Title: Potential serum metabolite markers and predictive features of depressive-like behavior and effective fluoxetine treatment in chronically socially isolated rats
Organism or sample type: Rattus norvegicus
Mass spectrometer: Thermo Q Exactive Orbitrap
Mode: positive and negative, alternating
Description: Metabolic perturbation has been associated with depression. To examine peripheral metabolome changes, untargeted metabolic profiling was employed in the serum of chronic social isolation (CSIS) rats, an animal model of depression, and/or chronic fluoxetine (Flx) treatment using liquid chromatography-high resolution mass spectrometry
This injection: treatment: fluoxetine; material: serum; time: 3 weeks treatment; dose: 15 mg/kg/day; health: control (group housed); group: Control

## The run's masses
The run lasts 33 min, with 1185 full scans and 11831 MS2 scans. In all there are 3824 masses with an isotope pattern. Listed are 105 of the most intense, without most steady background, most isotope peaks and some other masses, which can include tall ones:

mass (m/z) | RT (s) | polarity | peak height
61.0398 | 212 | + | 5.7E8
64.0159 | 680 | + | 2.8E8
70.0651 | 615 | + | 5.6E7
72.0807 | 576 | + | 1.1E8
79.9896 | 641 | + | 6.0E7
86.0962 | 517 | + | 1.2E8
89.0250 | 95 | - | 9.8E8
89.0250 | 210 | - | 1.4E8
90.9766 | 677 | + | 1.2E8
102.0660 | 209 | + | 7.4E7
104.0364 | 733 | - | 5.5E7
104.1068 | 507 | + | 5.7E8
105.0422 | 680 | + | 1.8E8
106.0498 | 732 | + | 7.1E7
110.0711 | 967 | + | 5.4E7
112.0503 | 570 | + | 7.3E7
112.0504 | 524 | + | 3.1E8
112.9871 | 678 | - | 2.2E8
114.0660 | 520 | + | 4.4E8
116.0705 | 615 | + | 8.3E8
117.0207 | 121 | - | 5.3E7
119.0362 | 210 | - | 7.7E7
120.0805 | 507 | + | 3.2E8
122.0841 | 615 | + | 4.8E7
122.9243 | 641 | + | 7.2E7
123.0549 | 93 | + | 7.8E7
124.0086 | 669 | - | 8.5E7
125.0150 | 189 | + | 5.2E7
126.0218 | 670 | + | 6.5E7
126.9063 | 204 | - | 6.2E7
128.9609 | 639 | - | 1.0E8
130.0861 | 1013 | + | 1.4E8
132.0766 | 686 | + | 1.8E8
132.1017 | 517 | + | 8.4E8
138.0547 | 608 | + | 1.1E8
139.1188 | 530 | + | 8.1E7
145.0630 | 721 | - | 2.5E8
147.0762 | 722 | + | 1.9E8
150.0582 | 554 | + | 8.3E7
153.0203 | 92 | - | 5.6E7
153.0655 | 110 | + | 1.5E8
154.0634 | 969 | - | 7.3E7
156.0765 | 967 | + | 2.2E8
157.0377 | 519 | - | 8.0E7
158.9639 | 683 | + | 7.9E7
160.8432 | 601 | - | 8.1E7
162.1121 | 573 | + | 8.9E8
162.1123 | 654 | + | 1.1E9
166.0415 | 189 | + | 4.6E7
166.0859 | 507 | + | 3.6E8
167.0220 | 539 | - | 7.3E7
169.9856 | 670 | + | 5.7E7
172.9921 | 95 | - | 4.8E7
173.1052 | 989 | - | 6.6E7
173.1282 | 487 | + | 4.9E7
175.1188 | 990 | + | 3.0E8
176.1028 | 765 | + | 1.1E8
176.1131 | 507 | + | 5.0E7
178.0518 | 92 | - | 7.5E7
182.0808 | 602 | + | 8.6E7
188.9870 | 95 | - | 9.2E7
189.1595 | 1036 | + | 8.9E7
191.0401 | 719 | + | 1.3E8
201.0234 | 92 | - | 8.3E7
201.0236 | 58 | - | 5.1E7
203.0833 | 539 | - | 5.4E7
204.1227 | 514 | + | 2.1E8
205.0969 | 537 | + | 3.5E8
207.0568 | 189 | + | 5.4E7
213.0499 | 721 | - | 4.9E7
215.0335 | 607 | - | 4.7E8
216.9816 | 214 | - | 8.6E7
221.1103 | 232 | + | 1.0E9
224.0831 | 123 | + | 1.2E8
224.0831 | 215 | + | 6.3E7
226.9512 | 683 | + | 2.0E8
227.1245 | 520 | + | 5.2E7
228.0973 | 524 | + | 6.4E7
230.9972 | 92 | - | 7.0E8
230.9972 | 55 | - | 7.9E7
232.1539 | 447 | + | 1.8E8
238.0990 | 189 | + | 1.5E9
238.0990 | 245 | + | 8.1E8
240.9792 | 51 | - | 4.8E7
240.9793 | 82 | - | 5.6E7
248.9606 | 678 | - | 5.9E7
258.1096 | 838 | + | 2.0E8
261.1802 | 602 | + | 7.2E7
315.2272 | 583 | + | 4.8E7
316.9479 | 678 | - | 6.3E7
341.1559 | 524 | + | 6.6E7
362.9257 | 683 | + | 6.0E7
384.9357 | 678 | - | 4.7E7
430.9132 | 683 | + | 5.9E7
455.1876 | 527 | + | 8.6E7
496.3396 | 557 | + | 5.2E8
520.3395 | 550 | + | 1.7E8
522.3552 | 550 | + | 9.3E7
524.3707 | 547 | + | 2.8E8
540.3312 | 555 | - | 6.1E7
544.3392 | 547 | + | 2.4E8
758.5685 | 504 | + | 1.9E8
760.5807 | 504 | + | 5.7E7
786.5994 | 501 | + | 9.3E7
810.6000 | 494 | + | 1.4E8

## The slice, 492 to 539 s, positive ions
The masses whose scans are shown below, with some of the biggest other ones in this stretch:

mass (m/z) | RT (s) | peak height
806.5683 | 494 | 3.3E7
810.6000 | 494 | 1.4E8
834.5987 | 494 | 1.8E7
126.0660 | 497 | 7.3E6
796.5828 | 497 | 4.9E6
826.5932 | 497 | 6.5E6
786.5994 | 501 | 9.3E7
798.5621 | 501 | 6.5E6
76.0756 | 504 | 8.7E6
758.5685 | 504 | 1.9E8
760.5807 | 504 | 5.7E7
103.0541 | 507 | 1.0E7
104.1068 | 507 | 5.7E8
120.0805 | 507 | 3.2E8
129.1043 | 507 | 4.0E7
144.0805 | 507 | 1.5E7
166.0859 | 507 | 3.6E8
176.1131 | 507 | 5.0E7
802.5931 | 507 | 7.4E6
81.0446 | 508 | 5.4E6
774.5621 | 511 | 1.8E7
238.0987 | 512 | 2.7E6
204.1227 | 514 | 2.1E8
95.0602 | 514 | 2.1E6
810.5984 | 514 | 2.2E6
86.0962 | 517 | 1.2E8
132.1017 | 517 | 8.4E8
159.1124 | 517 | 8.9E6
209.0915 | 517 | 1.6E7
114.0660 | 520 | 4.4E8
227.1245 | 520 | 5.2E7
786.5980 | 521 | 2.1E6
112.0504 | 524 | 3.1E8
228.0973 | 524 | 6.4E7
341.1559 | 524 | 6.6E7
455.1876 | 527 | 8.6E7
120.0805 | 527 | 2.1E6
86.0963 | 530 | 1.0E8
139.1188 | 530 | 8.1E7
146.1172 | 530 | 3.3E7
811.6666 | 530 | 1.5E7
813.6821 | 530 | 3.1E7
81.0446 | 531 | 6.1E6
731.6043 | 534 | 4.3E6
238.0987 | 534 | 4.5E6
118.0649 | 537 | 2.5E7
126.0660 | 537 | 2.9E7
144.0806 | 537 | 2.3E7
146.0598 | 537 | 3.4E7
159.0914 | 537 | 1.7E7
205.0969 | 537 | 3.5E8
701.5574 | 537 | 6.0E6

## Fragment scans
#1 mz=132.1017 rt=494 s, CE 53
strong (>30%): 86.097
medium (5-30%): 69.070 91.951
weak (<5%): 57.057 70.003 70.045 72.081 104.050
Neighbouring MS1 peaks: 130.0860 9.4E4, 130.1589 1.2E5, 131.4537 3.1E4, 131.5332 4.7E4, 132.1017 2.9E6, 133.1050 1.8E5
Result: [M+H]+ of C6H13NO2; a weak lead is Leucine, CC(C)CC(N)C(=O)O or something close to it. Likely class: Carboxylic acids and derivatives.
Peak formulas, by exact mass: 69.070 = C5H9+ (CH5NO2 lost); 86.097 = C5H12N+ (CH2O2 lost)
Candidates for C6H13NO2 [M+H]+, with the chance of each: Leucine, CC(C)CC(N)C(=O)O: 27%; Isoleucine, CCC(C)C(N)C(=O)O: 9%; not listed: 64%

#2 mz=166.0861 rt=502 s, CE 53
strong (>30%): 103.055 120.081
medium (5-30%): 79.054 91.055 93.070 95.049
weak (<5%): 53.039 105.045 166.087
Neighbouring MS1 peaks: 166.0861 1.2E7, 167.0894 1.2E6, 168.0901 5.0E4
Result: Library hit: Phenylalanine; C9H11NO2; [M+H]+; NC(Cc1ccccc1)C(=O)O. (Carboxylic acids and derivatives).
Peak formulas, by exact mass: 53.039 = C4H5+; 79.054 = C6H7+ from *c1ccccc1; 91.055 = C7H7+ benzyl/tropylium; 93.070 = C7H9+ from *Cc1ccccc1; 95.049 = C6H7O+ (C3H5NO lost); 103.055 = C8H7+ (CH5NO2 lost); 120.081 = C8H10N+ phenylalanine immonium; 166.087 = C9H12NO2+ (precursor)

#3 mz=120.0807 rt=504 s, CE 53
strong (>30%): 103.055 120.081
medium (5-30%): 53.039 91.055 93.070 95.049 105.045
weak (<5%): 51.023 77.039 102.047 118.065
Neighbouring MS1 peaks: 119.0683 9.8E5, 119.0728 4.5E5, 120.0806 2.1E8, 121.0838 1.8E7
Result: Comes out with scan 2, which has this ion among its fragments, so it may be a piece broken off in the ion source. Going by this scan only: The ion is C8H10N+. Possibly formed in the source.
Peak formulas, by exact mass: 53.039 = C4H5+ (C4H5N lost); 77.039 = C6H5+ (C2H5N lost); 91.055 = C7H7+ (CH3N lost); 93.070 = C7H9+ (HCN lost); 103.055 = C8H7+ (NH3 lost); 120.081 = C8H10N+ (precursor)

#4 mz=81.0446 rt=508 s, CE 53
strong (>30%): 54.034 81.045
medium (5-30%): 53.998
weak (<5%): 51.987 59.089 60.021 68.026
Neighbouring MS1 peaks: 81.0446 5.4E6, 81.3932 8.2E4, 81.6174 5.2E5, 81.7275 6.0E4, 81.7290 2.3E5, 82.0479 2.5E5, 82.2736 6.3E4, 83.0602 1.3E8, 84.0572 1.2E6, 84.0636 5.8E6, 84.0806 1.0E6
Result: C4H5N2+; most likely C4H4N2 as [M+H]+. No structure assigned.
Peak formulas, by exact mass: 54.034 = C3H4N+ (HCN lost); 81.045 = C4H5N2+ (precursor)
Candidates for C4H4N2 [M+H]+, with the chance of each: Pyrimidine, c1cncnc1: 15%; Pyrazine, c1cnccn1: 9%; Pyridazine, c1ccnnc1: 3%; not listed: 73%

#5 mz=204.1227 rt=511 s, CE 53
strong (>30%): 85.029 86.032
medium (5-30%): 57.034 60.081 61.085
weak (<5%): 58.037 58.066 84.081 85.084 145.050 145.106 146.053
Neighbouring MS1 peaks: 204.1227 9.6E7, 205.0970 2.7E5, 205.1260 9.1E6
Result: The ion is C9H18NO4+. Likely class: Fatty Acyls.
Peak formulas, by exact mass: 57.034 = C3H5O+; 60.081 = C3H10N+; 85.029 = C4H5O2+

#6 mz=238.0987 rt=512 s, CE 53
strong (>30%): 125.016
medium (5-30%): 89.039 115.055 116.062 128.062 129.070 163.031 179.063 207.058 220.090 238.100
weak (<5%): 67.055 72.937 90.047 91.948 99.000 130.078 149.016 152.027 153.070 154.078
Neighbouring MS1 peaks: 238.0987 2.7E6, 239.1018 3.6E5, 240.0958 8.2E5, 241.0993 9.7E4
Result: [M+H]+ of Ketamine (C13H16ClNO); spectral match. C1CCC(NC)(c2ccccc2Cl)C(=O)C1. Compound class: Benzene and substituted derivatives.
Peak formulas, by exact mass: 67.055 = C5H7+; 89.039 = C7H5+; 99.000 = C5H4Cl+; 115.055 = C9H7+; 125.016 = C7H6Cl+ chlorobenzyl; 128.062 = C10H8+•; 129.070 = C10H9+; 149.016 = C9H6Cl+ (C4H11NO lost); 152.027 = C8H7ClN+ (C5H10O lost); 163.031 = C10H8Cl+ (C3H9NO lost); 238.100 = C13H17ClNO+ (precursor)

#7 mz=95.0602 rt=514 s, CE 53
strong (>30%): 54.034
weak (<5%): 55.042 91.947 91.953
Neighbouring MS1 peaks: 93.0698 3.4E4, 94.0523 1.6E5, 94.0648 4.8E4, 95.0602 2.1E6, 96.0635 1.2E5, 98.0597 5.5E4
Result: The ion is C5H7N2+.
Peak formulas, by exact mass: 54.034 = C3H4N+ (C2H3N lost)

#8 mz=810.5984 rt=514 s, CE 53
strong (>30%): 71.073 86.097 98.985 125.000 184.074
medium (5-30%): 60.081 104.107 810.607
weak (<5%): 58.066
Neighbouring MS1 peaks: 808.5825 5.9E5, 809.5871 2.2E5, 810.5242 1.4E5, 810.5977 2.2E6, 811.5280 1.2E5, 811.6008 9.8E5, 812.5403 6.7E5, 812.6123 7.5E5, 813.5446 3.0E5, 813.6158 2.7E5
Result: [M+H]+ of PC 38:4, C46H84NO8P.
Peak formulas, by exact mass: 58.066 = C3H8N+; 60.081 = C3H10N+; 86.097 = C5H12N+; 98.985 = H4O4P+; 104.107 = C5H14NO+; 125.000 = C2H6O4P+; 184.074 = C5H15NO4P+; 810.607 = C46H85NO8P+ (precursor)

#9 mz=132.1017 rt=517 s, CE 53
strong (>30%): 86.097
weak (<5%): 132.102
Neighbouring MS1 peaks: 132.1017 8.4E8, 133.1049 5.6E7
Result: C6H14NO2+; most likely C6H13NO2 as [M+H]+. No structure assigned. Likely class: Carboxylic acids and derivatives.
Peak formulas, by exact mass: 86.097 = C5H12N+ (CH2O2 lost); 132.102 = C6H14NO2+ (precursor)
Candidates for C6H13NO2 [M+H]+, with the chance of each: Leucine, CC(C)CC(N)C(=O)O: 40%; Isoleucine, CCC(C)C(N)C(=O)O: 12%; Norleucine, CCCCC(N)C(=O)O: 3%; not listed: 45%

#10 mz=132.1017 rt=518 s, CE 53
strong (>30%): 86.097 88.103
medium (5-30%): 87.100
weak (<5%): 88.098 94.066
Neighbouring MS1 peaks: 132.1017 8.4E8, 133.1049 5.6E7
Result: C6H14NO2+; most likely C6H13NO2 as [M+H]+. No structure assigned. Likely class: Carboxylic acids and derivatives.
Peak formulas, by exact mass: 86.097 = C5H12N+ (CH2O2 lost)
Candidates for C6H13NO2 [M+H]+, with the chance of each: Leucine, CC(C)CC(N)C(=O)O: 30%; Isoleucine, CCC(C)C(N)C(=O)O: 5%; not listed: 65%

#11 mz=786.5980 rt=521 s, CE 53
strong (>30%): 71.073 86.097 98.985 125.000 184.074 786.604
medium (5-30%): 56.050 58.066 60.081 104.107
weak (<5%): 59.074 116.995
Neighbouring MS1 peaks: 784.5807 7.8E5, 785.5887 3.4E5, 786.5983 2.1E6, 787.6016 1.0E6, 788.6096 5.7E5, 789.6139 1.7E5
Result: The ion is C44H85NO8P+. Likely class: Glycerophospholipids.
Peak formulas, by exact mass: 56.050 = C3H6N+; 58.066 = C3H8N+; 60.081 = C3H10N+; 86.097 = C5H12N+; 98.985 = H4O4P+; 104.107 = C5H14NO+; 125.000 = C2H6O4P+; 184.074 = C5H15NO4P+; 786.604 = C44H85NO8P+ (precursor)

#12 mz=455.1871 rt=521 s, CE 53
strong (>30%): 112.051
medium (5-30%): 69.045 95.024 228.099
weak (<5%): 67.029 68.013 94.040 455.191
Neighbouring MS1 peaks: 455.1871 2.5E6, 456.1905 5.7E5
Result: The ion is C18H27N6O8+.
Peak formulas, by exact mass: 69.045 = C3H5N2+; 94.040 = C4H4N3+; 95.024 = C4H3N2O+; 112.051 = C4H6N3O+; 228.099 = C9H14N3O4+; 455.191 = C18H27N6O8+ (precursor)

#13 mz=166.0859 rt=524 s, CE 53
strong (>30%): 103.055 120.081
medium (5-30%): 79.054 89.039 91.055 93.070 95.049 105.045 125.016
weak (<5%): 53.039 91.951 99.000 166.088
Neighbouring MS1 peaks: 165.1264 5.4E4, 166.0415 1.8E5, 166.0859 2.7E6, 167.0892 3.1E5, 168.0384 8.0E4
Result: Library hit: Phenylalanine; C9H11NO2; [M+H]+; NC(Cc1ccccc1)C(=O)O. Compound class: Organic acids and derivatives / Carboxylic acids and derivatives.
Peak formulas, by exact mass: 53.039 = C4H5+; 79.054 = C6H7+ from *c1ccccc1; 91.055 = C7H7+ benzyl/tropylium; 93.070 = C7H9+ from *Cc1ccccc1; 95.049 = C6H7O+ (C3H5NO lost); 103.055 = C8H7+ (CH5NO2 lost); 120.081 = C8H10N+ phenylalanine immonium; 166.088 = C9H12NO2+ (precursor)

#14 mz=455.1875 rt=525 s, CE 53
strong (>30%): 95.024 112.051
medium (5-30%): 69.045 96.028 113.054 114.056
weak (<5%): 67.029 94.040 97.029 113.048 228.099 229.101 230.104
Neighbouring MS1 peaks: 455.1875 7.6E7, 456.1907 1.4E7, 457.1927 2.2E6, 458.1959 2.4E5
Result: The ion is C18H27N6O8+. Likely class: Pyrimidine nucleosides.
Peak formulas, by exact mass: 69.045 = C3H5N2+; 94.040 = C4H4N3+; 95.024 = C4H3N2O+; 112.051 = C4H6N3O+

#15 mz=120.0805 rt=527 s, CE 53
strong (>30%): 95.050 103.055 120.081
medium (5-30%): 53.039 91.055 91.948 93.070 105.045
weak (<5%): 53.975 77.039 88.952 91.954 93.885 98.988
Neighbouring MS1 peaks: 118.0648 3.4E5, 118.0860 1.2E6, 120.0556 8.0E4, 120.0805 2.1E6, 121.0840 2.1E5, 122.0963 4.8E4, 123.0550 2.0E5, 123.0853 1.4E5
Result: The ion is C8H10N+. Possibly formed in the source.
Peak formulas, by exact mass: 53.039 = C4H5+ (C4H5N lost); 77.039 = C6H5+ (C2H5N lost); 91.055 = C7H7+ (CH3N lost); 93.070 = C7H9+ (HCN lost); 103.055 = C8H7+ (NH3 lost); 120.081 = C8H10N+ (precursor)

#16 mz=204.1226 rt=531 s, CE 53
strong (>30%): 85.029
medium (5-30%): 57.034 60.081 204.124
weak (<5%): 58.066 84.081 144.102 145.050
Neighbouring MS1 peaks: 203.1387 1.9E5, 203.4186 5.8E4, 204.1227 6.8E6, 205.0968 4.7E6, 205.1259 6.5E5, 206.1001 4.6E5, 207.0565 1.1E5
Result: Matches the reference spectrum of Acetylcarnitine. Formula C9H17NO4, ion [M+H]+, structure CC(=O)OC(CC(=O)[O-])C[N+](C)(C)C. Belongs to Fatty Acyls.
Peak formulas, by exact mass: 57.034 = C3H5O+; 58.066 = C3H8N+ dimethyliminium; 60.081 = C3H10N+ protonated trimethylamine; 84.081 = C5H10N+; 85.029 = C4H5O2+ acylcarnitine marker; 204.124 = C9H18NO4+ (precursor)

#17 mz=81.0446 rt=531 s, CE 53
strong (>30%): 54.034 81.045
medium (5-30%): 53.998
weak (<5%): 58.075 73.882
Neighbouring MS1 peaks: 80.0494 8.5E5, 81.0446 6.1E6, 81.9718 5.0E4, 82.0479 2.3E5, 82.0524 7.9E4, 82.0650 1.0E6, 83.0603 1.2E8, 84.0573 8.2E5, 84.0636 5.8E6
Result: The ion is C4H5N2+. Possibly formed in the source.
Peak formulas, by exact mass: 54.034 = C3H4N+ (HCN lost); 81.045 = C4H5N2+ (precursor)

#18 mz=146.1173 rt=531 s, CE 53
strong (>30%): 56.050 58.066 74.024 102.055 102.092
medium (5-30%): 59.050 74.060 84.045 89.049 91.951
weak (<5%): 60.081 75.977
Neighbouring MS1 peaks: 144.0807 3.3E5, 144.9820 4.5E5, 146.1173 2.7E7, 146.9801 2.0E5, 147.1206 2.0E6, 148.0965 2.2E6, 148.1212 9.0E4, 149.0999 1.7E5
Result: The ion is C7H16NO2+.
Peak formulas, by exact mass: 56.050 = C3H6N+ (C4H10O2 lost); 58.066 = C3H8N+ (C4H8O2 lost); 59.050 = C3H7O+ (C4H9NO lost); 74.024 = C2H4NO2+ (C5H12 lost); 74.060 = C3H8NO+ (C4H8O lost); 84.045 = C4H6NO+; 102.055 = C4H8NO2+ (C3H8 lost); 102.092 = C5H12NO+ (C2H4O lost)

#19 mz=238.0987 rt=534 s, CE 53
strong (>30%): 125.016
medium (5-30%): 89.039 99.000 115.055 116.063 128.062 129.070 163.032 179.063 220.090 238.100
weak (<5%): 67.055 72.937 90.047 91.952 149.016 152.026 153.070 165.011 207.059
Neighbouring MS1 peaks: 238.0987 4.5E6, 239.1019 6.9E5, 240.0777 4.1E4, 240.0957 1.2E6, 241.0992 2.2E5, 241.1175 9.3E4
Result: C13H16ClNO, seen as [M+H]+. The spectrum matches Ketamine, CNC1(c2ccccc2Cl)CCCCC1=O (MSI level 2). Belongs to Benzenoids / Benzene and substituted derivatives.
Peak formulas, by exact mass: 67.055 = C5H7+; 89.039 = C7H5+; 99.000 = C5H4Cl+; 115.055 = C9H7+; 125.016 = C7H6Cl+ chlorobenzyl; 128.062 = C10H8+•; 129.070 = C10H9+; 149.016 = C9H6Cl+ (C4H11NO lost); 152.026 = C8H7ClN+ (C5H10O lost); 163.032 = C10H8Cl+ (C3H9NO lost); 165.011 = C9H6ClO+ (C4H11N lost); 238.100 = C13H17ClNO+ (precursor)

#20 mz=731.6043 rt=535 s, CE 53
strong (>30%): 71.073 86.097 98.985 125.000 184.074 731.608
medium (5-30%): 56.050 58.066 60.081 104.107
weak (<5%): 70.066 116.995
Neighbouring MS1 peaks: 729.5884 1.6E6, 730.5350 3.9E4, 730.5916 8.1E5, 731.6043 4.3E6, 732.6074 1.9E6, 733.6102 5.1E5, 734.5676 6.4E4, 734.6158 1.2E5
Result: [M]+ of SM 36:1;O2, C41H84N2O6P.
Peak formulas, by exact mass: 56.050 = C3H6N+; 58.066 = C3H8N+; 60.081 = C3H10N+; 86.097 = C5H12N+; 98.985 = H4O4P+; 104.107 = C5H14NO+; 125.000 = C2H6O4P+; 184.074 = C5H15NO4P+; 731.608 = C41H84N2O6P+ (precursor)

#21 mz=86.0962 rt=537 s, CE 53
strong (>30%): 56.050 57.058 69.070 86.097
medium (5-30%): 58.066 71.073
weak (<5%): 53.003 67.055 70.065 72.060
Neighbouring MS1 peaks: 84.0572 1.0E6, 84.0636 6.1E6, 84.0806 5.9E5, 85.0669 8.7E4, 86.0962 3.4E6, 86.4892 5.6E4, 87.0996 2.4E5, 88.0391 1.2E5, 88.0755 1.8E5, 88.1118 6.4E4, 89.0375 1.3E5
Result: The ion is C5H12N+.
Peak formulas, by exact mass: 56.050 = C3H6N+ (C2H6 lost); 58.066 = C3H8N+ (C2H4 lost); 69.070 = C5H9+ (NH3 lost); 70.065 = C4H8N+ (CH4 lost); 86.097 = C5H12N+ (precursor)

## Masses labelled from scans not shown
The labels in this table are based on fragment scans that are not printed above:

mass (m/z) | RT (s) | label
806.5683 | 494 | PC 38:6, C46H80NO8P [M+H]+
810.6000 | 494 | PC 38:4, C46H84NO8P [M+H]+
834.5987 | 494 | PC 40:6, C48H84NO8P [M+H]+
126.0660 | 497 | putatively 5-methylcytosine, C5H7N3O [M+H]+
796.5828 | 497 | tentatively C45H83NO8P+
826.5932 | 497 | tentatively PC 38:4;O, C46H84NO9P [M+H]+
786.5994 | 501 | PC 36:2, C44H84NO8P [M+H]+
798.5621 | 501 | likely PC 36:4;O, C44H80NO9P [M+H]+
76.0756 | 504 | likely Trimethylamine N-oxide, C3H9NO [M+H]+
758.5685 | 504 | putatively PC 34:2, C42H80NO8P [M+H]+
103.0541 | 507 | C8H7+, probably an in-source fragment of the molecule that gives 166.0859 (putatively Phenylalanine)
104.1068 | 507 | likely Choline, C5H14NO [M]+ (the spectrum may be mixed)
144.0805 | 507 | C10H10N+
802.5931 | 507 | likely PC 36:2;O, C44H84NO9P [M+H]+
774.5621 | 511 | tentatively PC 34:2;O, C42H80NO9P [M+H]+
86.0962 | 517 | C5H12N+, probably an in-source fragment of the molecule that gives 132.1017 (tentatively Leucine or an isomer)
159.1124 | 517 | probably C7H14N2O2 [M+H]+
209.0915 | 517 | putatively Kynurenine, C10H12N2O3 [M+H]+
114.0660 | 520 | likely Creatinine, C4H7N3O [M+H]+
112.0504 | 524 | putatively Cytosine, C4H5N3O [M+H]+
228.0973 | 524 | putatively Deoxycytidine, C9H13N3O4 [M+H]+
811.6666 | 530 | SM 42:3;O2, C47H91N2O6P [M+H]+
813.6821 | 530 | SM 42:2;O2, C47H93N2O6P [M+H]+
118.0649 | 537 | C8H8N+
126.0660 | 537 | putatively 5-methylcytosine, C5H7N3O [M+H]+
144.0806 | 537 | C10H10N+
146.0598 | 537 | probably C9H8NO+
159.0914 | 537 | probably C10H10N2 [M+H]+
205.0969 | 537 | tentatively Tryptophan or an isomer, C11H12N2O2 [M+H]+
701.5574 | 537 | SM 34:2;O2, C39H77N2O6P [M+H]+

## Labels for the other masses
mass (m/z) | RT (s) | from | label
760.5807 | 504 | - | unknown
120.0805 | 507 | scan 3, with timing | C8H10N+, probably an in-source fragment of the molecule that gives 166.0859 (putatively Phenylalanine)
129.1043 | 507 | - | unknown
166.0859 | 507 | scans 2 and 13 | putatively Phenylalanine, C9H11NO2 [M+H]+
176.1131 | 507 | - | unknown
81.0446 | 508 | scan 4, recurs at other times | probably C4H4N2 [M+H]+ (perhaps background, or a peak's tail)
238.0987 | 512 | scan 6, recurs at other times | putatively Ketamine, C13H16ClNO [M+H]+ (perhaps background, or a peak's tail)
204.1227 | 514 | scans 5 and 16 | putatively Acetylcarnitine, C9H17NO4 [M+H]+
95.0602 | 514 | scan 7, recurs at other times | C5H7N2+ (perhaps background, or a peak's tail)
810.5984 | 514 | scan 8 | PC 38:4, C46H84NO8P [M+H]+
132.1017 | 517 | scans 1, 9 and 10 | tentatively Leucine or an isomer, C6H13NO2 [M+H]+
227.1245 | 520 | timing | probably [2M+H]+ of the molecule that gives 114.0660 (likely Creatinine)
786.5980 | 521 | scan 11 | C44H85NO8P+
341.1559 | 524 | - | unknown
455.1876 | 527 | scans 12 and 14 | C18H27N6O8+
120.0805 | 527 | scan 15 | C8H10N+
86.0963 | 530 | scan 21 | C5H12N+
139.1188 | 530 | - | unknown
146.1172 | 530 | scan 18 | C7H16NO2+
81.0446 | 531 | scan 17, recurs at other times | C4H5N2+ (perhaps background, or a peak's tail)
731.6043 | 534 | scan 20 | SM 36:1;O2, C41H84N2O6P [M]+
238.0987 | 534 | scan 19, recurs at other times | putatively Ketamine, C13H16ClNO [M+H]+ (perhaps background, or a peak's tail)

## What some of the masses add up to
- At 507 s, 3 masses probably come from one molecule, putatively Phenylalanine (C9H11NO2): 166.0859 [M+H]+, 103.0541 fragment and 120.0805 fragment.
- At 517 s, 2 masses probably come from one molecule, tentatively Leucine or an isomer (C6H13NO2): 132.1017 [M+H]+ and 86.0962 fragment.
- At 520 s, 2 masses probably come from one molecule, likely Creatinine (C4H7N3O): 114.0660 [M+H]+ and 227.1245 [2M+H]+.